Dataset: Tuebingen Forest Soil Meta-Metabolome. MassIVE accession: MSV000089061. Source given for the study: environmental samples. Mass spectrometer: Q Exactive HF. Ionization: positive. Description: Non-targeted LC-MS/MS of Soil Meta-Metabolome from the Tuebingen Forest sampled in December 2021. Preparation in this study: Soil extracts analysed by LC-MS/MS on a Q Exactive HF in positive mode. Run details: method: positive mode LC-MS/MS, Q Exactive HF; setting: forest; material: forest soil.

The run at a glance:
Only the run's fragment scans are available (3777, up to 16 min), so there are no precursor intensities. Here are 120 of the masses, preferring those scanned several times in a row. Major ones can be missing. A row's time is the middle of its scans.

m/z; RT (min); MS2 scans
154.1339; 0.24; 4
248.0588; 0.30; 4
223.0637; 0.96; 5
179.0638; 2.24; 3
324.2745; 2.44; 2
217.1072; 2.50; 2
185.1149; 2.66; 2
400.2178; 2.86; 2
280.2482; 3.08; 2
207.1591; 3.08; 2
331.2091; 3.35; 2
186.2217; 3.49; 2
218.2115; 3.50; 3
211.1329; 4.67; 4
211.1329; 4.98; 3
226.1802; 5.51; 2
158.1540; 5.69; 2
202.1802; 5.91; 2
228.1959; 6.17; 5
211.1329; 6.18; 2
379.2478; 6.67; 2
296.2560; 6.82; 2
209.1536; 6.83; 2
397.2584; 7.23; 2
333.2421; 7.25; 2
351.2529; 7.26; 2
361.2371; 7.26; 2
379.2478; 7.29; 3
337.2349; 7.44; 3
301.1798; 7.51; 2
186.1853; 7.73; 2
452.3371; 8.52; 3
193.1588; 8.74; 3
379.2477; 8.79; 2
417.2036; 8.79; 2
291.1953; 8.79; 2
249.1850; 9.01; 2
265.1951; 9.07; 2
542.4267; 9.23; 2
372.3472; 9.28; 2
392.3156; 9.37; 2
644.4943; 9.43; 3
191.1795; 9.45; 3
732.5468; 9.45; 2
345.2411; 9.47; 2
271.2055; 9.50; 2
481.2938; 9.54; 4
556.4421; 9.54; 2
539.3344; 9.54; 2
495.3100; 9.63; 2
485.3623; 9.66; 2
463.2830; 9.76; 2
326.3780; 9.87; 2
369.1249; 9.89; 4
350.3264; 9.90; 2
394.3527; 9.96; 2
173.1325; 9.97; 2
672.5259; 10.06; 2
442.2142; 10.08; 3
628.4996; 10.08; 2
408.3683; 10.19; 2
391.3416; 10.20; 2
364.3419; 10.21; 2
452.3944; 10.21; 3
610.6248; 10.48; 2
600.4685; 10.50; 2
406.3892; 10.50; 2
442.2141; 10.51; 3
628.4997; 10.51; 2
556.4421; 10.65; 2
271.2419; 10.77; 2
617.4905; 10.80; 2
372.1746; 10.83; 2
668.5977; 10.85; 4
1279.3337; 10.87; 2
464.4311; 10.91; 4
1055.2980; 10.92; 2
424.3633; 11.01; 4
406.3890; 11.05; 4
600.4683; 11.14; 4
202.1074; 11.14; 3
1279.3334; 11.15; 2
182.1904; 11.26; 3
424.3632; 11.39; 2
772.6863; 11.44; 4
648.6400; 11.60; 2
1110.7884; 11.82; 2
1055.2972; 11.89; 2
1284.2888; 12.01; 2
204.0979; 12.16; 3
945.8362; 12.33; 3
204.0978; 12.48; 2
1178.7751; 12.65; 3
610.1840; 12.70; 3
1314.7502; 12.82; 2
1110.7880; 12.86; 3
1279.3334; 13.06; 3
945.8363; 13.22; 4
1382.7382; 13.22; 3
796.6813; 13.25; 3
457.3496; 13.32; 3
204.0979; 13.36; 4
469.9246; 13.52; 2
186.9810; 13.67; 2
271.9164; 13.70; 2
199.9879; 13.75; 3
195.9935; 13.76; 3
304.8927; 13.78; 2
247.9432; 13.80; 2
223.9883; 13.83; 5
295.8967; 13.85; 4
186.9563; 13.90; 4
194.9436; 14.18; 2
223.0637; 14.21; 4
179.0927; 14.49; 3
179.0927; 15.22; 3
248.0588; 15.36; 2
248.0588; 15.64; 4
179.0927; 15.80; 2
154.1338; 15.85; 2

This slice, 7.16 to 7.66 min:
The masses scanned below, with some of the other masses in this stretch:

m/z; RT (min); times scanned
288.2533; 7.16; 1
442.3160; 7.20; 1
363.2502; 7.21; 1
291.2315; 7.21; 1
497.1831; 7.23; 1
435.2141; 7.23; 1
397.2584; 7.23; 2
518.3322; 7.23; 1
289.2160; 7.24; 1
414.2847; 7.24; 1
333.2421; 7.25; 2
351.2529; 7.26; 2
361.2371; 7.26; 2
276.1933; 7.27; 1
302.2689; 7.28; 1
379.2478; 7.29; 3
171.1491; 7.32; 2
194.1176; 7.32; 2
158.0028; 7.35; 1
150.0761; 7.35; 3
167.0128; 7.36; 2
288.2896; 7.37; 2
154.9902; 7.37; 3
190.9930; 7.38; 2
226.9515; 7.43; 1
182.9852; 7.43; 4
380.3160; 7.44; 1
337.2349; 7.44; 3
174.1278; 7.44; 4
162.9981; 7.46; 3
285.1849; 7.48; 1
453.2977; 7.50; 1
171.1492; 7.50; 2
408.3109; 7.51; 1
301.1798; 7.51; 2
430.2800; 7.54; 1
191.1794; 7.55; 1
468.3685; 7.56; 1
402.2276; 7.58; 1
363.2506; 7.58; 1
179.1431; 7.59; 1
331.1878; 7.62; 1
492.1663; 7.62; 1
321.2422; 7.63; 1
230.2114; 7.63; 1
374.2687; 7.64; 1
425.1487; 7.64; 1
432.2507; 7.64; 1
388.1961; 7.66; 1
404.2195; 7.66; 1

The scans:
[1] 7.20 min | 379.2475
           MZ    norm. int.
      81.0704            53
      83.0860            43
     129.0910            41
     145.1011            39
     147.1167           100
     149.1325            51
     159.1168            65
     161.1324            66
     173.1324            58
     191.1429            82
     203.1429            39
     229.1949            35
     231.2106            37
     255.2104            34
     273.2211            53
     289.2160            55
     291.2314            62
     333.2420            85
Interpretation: C22H35O5+; most likely C22H34O5 as [M+H]+. No structure assigned.
Fragment ions:
  289.2160 = C19H29O2+ (C3H6O3 lost)
  273.2211 = C19H29O+
  255.2104 = C19H27+
  231.2106 = C17H27+
  229.1949 = C17H25+
  203.1429 = C14H19O+
  191.1429 = C13H19O+
  173.1324 = C13H17+
  161.1324 = C12H17+
  159.1168 = C12H15+
  149.1325 = C11H17+
  147.1167 = C11H15+
  145.1011 = C11H13+
  129.0910 = C7H13O2+
  83.0860 = C6H11+
  81.0704 = C6H9+

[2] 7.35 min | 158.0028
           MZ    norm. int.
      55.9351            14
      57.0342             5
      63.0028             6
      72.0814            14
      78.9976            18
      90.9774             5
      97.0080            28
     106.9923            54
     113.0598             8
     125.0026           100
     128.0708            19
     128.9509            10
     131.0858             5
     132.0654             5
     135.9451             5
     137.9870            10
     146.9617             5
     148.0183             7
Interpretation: Unassigned.

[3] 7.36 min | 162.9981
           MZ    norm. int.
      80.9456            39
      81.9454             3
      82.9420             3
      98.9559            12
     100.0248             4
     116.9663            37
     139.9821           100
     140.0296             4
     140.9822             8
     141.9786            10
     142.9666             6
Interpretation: Reads as inorganic or metal-containing ion.

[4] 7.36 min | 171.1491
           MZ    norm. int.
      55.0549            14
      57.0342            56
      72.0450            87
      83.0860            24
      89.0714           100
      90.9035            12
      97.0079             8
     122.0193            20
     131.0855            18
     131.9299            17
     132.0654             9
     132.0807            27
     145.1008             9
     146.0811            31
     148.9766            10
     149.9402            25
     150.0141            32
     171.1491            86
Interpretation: C9H19N2O+; most likely C9H18N2O as [M+H]+. No structure assigned.
Fragment ions:
  171.1491 = C9H19N2O+ precursor
  89.0714 = C3H9N2O+ (C6H10 lost)
  83.0860 = C6H11+ (C3H8N2O lost)
  72.0450 = C3H6NO+ (C6H13N lost)
  57.0342 = C3H5O+
  55.0549 = C4H7+

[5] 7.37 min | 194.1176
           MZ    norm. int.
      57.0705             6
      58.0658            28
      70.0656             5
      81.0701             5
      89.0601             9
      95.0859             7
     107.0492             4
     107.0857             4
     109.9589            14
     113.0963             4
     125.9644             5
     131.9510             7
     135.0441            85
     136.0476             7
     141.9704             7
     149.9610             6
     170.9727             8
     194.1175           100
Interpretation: Ion formula probably C11H16NO2+.
Possible structures for C11H16NO2 [M]+ (probability):
  47% (3-carboxyphenyl)methyl-trimethylazanium, C[N+](C)(C)Cc1cccc(C(=O)O)c1
  5% (4-carboxyphenyl)methyl-trimethylazanium, C[N+](C)(C)Cc1ccc(C(=O)O)cc1
  48% other
Fragment ions:
  194.1175 = C11H16NO2+ precursor
  135.0441 = C8H7O2+ (C3H9N lost)
  113.0963 = C7H13O+ (C4H3NO lost)
  107.0857 = C8H11+ (C3H5NO2 lost)
  107.0492 = C7H7O+ (C4H9NO lost)
  95.0859 = C7H11+ (C4H5NO2 lost)
  81.0701 = C6H9+
  70.0656 = C4H8N+
  58.0658 = C3H8N+
  57.0705 = C4H9+

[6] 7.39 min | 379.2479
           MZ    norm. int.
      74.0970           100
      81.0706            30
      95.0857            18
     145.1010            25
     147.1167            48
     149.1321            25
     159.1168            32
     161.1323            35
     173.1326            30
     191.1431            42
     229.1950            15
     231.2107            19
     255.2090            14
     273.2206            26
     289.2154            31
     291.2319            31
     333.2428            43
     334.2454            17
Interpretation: C22H35O5+; most likely C22H34O5 as [M+H]+. No structure assigned.
Fragment ions:
  333.2428 = C21H33O3+ (CH2O2 lost)
  291.2319 = C19H31O2+ (C3H4O3 lost)
  231.2107 = C17H27+
  229.1950 = C17H25+
  191.1431 = C13H19O+
  173.1326 = C13H17+
  161.1323 = C12H17+
  159.1168 = C12H15+
  149.1321 = C11H17+
  147.1167 = C11H15+
  145.1010 = C11H13+
  95.0857 = C7H11+
  81.0706 = C6H9+

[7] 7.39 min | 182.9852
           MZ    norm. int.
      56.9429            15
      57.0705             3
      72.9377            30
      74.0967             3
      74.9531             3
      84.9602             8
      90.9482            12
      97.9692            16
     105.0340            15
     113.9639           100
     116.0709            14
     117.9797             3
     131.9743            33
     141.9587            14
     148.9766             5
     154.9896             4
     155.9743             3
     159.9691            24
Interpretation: Reads as inorganic or metal-containing ion.

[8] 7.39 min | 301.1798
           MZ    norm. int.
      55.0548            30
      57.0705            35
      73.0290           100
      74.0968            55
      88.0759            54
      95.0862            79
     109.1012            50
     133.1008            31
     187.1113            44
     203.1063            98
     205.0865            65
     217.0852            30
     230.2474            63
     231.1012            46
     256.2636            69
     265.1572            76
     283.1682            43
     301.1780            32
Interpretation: Small ions: 109.1012 C8H13+, 95.0862 C7H11+, 88.0759 C4H10NO+, 74.0968 C4H12N+, 73.0290 C3H5O2+, 57.0705 C4H9+, 55.0548 C4H7+.

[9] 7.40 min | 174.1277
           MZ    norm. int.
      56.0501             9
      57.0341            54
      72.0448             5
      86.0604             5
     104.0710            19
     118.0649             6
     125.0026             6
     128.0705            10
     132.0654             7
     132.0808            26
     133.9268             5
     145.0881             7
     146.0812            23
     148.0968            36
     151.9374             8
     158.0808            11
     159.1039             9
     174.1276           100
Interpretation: Ion formula probably C12H16N+.

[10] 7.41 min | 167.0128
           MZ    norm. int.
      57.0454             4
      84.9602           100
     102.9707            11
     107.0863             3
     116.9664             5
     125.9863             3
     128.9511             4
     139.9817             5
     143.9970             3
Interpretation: Reads as inorganic or metal-containing ion.

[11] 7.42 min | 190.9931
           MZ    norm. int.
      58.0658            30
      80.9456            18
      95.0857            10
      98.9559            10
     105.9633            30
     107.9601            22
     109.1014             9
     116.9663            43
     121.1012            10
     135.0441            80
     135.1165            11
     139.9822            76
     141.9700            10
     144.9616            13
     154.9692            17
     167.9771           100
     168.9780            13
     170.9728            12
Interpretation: Reads as inorganic or metal-containing ion.

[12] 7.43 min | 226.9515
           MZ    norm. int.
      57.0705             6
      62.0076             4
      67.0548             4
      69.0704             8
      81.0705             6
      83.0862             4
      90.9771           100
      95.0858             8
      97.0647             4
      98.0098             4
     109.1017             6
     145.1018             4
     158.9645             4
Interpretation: Reads as salt cluster ion.

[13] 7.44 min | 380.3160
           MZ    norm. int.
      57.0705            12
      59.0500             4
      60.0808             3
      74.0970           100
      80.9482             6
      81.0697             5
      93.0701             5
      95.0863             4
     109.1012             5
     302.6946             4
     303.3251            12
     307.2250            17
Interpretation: Composition C23H42NO3+; not identified further.
Fragment ions:
  109.1012 = C8H13+
  93.0701 = C7H9+
  81.0697 = C6H9+
  74.0970 = C4H12N+
  57.0705 = C4H9+

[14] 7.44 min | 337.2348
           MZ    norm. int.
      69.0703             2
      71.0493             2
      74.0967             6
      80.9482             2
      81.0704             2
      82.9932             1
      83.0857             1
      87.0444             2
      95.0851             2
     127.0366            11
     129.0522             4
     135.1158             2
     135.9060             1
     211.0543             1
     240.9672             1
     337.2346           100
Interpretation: Ion formula probably C18H34NaO4+.
Fragment ions:
  337.2346 = C18H34NaO4+ precursor
  129.0522 = C4H10NaO3+
  127.0366 = C4H8NaO3+
  95.0851 = C7H11+
  87.0444 = C4H7O2+
  83.0857 = C6H11+
  81.0704 = C6H9+
  71.0493 = C4H7O+
  69.0703 = C5H9+

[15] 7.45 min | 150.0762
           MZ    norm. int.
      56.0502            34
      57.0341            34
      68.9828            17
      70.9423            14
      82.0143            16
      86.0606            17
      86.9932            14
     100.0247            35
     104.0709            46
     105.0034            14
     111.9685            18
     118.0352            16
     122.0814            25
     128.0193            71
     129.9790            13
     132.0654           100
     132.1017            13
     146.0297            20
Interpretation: C5H12NO4+; most likely C5H11NO4 as [M+H]+. No structure assigned.

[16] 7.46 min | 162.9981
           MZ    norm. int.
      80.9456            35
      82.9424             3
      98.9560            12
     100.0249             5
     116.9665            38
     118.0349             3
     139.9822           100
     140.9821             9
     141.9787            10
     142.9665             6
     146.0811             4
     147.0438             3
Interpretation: Reads as inorganic or metal-containing ion.

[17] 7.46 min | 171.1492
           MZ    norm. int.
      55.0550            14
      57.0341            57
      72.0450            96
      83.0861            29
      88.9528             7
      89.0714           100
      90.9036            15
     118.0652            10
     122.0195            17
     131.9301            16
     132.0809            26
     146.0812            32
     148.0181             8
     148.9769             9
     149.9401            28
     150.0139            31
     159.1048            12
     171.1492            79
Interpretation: C9H19N2O+; most likely C9H18N2O as [M+H]+. No structure assigned.
Fragment ions:
  171.1492 = C9H19N2O+ precursor
  89.0714 = C3H9N2O+ (C6H10 lost)
  83.0861 = C6H11+ (C3H8N2O lost)
  72.0450 = C3H6NO+ (C6H13N lost)
  57.0341 = C3H5O+
  55.0550 = C4H7+

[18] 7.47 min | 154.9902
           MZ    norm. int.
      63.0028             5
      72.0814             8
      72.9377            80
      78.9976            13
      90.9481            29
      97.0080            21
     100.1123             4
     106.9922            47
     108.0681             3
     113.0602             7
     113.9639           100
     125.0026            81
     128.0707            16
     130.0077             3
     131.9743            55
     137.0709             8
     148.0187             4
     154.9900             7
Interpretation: Probably not a sample metabolite as such: iron adduct ion, FeC4H7N2O+.

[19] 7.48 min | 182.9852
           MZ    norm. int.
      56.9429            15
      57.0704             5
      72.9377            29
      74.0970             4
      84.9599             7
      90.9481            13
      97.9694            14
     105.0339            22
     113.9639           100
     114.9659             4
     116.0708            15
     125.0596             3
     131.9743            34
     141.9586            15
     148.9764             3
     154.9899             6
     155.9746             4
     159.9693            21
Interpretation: Reads as inorganic or metal-containing ion.

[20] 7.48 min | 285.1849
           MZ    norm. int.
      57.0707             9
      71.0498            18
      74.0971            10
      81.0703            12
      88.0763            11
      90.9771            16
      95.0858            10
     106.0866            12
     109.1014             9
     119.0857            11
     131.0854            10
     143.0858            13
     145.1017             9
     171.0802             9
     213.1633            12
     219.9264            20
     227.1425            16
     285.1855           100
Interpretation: Small ions: 145.1017 C11H13+, 143.0858 C11H11+, 131.0854 C10H11+, 119.0857 C9H11+, 109.1014 C8H13+, 106.0866 C4H12NO2+, 95.0858 C7H11+, 81.0703 C6H9+, 71.0498 C4H7O+.

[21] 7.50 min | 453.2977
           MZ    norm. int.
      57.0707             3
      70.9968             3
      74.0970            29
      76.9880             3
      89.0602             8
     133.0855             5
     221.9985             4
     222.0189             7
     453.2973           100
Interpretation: Small ions: 89.0602 C4H9O2+, 74.0970 C4H12N+.

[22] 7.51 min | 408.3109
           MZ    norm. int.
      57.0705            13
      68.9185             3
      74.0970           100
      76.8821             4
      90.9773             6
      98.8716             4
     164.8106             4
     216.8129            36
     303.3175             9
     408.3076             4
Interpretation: Composition C24H42NO4+; not identified further.
Possible structures for C24H38O4 [M+NH4]+ (probability):
  26% Dioctyl Phthalate, CCCCCCCCOC(=O)c1ccccc1C(=O)OCCCCCCCC
  4% Diisooctyl phthalate, CC(C)CCCCCOC(=O)c1ccccc1C(=O)OCCCCCC(C)C
  70% other
Fragment ions:
  408.3076 = C24H42NO4+ precursor
  74.0970 = C4H12N+
  57.0705 = C4H9+

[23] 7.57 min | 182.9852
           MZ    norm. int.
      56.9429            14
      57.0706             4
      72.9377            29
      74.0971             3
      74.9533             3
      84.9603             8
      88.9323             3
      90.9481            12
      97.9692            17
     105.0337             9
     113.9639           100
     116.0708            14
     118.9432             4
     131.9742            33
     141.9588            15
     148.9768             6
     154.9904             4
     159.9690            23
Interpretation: Reads as inorganic or metal-containing ion.

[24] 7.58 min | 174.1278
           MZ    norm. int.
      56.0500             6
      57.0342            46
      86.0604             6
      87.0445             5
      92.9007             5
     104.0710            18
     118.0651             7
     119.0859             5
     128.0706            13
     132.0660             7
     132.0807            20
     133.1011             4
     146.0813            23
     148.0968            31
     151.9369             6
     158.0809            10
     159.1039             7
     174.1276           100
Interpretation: Ion formula probably C12H16N+.

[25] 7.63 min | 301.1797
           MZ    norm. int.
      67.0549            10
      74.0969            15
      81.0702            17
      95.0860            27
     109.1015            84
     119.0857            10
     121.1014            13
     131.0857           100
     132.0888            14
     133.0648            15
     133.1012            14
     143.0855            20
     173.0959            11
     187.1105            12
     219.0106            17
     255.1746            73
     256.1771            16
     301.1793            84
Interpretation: Composition C19H25O3+; not identified further. Likely class: Prenol lipids.
Fragment ions:
  301.1793 = C19H25O3+ precursor
  255.1746 = C18H23O+ (CH2O2 lost)
  173.0959 = C12H13O+
  143.0855 = C11H11+
  133.1012 = C10H13+
  133.0648 = C9H9O+
  131.0857 = C10H11+
  121.1014 = C9H13+
  119.0857 = C9H11+
  109.1015 = C8H13+
  95.0860 = C7H11+
  81.0702 = C6H9+
  67.0549 = C5H7+

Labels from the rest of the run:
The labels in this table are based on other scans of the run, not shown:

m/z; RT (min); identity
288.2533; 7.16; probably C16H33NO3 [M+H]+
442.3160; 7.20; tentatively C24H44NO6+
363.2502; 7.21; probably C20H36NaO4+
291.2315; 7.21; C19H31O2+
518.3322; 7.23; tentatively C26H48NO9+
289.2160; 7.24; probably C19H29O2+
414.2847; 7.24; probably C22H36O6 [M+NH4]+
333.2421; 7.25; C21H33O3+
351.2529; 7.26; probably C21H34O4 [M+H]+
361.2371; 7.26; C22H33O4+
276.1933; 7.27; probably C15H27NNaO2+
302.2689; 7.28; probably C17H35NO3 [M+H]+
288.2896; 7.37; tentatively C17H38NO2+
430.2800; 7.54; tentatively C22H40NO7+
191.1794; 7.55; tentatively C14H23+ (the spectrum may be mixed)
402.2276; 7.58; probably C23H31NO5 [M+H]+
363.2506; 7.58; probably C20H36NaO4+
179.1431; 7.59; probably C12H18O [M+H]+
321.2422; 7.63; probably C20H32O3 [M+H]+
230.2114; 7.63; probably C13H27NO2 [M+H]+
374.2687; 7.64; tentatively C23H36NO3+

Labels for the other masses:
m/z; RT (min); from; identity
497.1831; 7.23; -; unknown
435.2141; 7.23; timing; probably [M+K]+ of the molecule that gives 414.2847 (C22H36O6)
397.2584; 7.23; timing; probably [M+H]+ of the molecule that gives 414.2847 (C22H36O6)
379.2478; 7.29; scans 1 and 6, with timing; probably [M+H-H2O]+ of the molecule that gives 414.2847 (C22H36O6)
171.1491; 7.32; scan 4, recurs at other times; probably C9H18N2O [M+H]+ (perhaps background, or a peak's tail)
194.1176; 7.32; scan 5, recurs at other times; tentatively C11H16NO2+ (perhaps background, or a peak's tail)
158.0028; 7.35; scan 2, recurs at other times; unknown (perhaps background, or a peak's tail)
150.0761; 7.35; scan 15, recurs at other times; probably C5H11NO4 [M+H]+ (perhaps background, or a peak's tail)
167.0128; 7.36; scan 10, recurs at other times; probably an inorganic or metal-containing ion (perhaps background, or a peak's tail)
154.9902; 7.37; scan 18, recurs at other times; probably an iron adduct ion (perhaps background, or a peak's tail)
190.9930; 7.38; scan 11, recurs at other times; probably an inorganic or metal-containing ion (perhaps background, or a peak's tail)
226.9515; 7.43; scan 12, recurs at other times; probably a salt cluster ion (perhaps background, or a peak's tail)
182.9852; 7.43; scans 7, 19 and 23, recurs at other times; probably an inorganic or metal-containing ion (perhaps background, or a peak's tail)
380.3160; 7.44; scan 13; C23H42NO3+
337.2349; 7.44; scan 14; tentatively C18H34NaO4+
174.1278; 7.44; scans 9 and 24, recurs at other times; tentatively C12H16N+ (perhaps background, or a peak's tail)
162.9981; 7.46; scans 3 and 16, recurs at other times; probably an inorganic or metal-containing ion (perhaps background, or a peak's tail)
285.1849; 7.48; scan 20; unknown
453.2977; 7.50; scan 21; unknown
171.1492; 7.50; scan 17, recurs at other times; probably C9H18N2O [M+H]+ (perhaps background, or a peak's tail)
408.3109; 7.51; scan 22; C24H42NO4+
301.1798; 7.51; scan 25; C19H25O3+
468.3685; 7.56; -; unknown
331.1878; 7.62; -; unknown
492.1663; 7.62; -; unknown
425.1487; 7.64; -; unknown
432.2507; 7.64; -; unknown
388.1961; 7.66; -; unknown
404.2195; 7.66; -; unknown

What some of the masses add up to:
- At 7.24 min, 4 masses probably come from one molecule, C22H36O6: 414.2847 [M+NH4]+, 397.2584 [M+H]+, 435.2141 [M+K]+ and 379.2478 [M+H-H2O]+.